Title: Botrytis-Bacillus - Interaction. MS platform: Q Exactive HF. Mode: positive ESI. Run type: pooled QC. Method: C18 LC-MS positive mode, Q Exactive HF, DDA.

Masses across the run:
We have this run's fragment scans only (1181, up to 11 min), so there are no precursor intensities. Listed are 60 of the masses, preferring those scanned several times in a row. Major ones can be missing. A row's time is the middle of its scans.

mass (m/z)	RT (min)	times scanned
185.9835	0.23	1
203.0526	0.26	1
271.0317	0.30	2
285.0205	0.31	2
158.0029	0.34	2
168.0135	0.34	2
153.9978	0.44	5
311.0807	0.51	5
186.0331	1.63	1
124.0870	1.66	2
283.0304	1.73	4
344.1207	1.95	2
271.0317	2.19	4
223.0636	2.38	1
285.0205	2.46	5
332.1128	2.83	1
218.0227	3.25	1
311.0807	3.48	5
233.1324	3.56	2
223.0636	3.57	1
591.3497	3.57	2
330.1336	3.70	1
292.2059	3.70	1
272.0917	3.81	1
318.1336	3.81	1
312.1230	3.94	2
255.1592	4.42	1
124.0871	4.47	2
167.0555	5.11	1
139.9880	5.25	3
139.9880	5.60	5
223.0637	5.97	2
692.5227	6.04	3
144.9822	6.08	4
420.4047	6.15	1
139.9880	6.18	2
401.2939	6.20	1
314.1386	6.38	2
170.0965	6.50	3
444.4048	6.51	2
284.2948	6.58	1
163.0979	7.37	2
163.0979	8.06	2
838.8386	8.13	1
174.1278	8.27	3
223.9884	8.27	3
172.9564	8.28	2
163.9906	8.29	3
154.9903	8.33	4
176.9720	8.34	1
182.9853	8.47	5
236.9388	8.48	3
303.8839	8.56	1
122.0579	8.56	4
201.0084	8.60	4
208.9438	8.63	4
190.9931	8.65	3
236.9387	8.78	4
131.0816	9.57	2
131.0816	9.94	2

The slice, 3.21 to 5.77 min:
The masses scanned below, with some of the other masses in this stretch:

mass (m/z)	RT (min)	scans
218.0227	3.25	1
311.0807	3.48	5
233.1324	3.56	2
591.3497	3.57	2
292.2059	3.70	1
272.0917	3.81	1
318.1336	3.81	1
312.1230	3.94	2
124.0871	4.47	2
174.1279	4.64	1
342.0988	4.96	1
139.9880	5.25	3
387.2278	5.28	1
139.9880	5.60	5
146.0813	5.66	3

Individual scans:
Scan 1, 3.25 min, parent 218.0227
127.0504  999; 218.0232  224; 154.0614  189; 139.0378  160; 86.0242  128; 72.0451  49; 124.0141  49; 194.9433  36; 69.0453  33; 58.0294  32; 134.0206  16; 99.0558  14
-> Formula candidates: C6H8N3O4S+, score 0.81. Top candidate: [M+H]+ of C6H7N3O4S. Under C6H8N3O4S+: peaks explained: 154.0614 C6H8N3O2+, 127.0504 C5H7N2O2+, 124.0141 C4H2N3O2+, 86.0242 C3H4NO2+, 72.0451 C3H6NO+.

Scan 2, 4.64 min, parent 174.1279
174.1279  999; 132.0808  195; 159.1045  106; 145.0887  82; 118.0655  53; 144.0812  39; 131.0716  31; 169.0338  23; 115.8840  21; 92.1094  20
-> [M+H]+ of C12H15N, probably 2,2,4-Trimethyl-1,2-dihydroquinoline, CC1=CC(C)(C)Nc2ccccc21. Estimated probability 0.85.
Structure candidates for C12H15N [M+H]+, most likely first:
2,2,4-Trimethyl-1,2-dihydroquinoline, CC1=CC(C)(C)Nc2ccccc21: 0.85
something else: 0.15
Peak formulas, by exact mass:
118.0655: C8H8N+ (C4H8 lost)
132.0808: C9H10N+ (C3H6 lost)
144.0812: C10H10N+ (C2H6 lost)
145.0887: C10H11N+•
159.1045: C11H13N+•
174.1279: C12H16N+ (precursor)

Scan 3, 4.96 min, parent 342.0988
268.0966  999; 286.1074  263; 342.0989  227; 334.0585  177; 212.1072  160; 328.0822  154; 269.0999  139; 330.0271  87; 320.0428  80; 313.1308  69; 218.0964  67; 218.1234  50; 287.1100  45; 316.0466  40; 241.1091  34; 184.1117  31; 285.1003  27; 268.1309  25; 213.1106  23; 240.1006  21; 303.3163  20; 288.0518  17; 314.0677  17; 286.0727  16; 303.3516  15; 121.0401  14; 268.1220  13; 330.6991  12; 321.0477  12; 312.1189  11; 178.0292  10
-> Likely metal adduct ion. Estimated probability 0.51.

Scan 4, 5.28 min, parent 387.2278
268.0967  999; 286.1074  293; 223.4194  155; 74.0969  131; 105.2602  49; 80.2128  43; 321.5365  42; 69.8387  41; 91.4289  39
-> Best ion formula, uncertain: C22H31N2O4+. Some main peaks are unassigned, so the spectrum may be mixed.

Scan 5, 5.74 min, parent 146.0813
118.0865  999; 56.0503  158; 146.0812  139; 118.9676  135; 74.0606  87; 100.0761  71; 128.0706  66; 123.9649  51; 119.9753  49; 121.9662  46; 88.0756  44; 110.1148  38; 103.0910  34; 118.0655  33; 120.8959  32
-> C6H12NO3+; most likely C6H11NO3 as [M+H]+. No structure assigned. Estimated probability 0.90.
Structure candidates, most likely first:
4-(2-hydroxyethyl)morpholin-2-one, O=C1CN(CCO)CCO1 as [M+H]+: 0.20
Bicine, O=C(O)CN(CCO)CCO as [M+H-H2O]+: 0.19
3-(2-hydroxyethylamino)oxolan-2-one, O=C1OCCC1NCCO as [M+H]+: 0.04
something else: 0.57
Peak formulas, by exact mass:
56.0503: C3H6N+ (C3H6O3 lost)
74.0606: C3H8NO+ (C3H4O2 lost)
88.0756: C4H10NO+ (C2H2O2 lost)
100.0761: C5H10NO+ (CH2O2 lost)
118.0865: C5H12NO2+ (CO lost)
128.0706: C6H10NO2+ (H2O lost)
146.0812: C6H12NO3+ (precursor)

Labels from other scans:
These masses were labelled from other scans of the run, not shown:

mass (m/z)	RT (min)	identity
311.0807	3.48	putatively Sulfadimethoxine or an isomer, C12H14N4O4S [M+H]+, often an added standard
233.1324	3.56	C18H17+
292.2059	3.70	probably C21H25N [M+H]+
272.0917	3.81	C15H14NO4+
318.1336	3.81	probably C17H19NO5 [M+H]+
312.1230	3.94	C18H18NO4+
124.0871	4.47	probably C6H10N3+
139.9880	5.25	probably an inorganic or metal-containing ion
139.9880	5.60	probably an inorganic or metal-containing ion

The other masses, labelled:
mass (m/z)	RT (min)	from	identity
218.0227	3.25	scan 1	no label
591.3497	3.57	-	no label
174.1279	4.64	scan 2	likely 2,2,4-Trimethyl-1,2-dihydroquinoline, C12H15N [M+H]+, usually a lab contaminant
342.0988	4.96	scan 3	probably a metal adduct ion
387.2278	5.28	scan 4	tentatively C22H31N2O4+ (the spectrum may be mixed)
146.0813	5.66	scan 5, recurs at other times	probably C6H11NO3 [M+H]+ (perhaps background, or a peak's tail)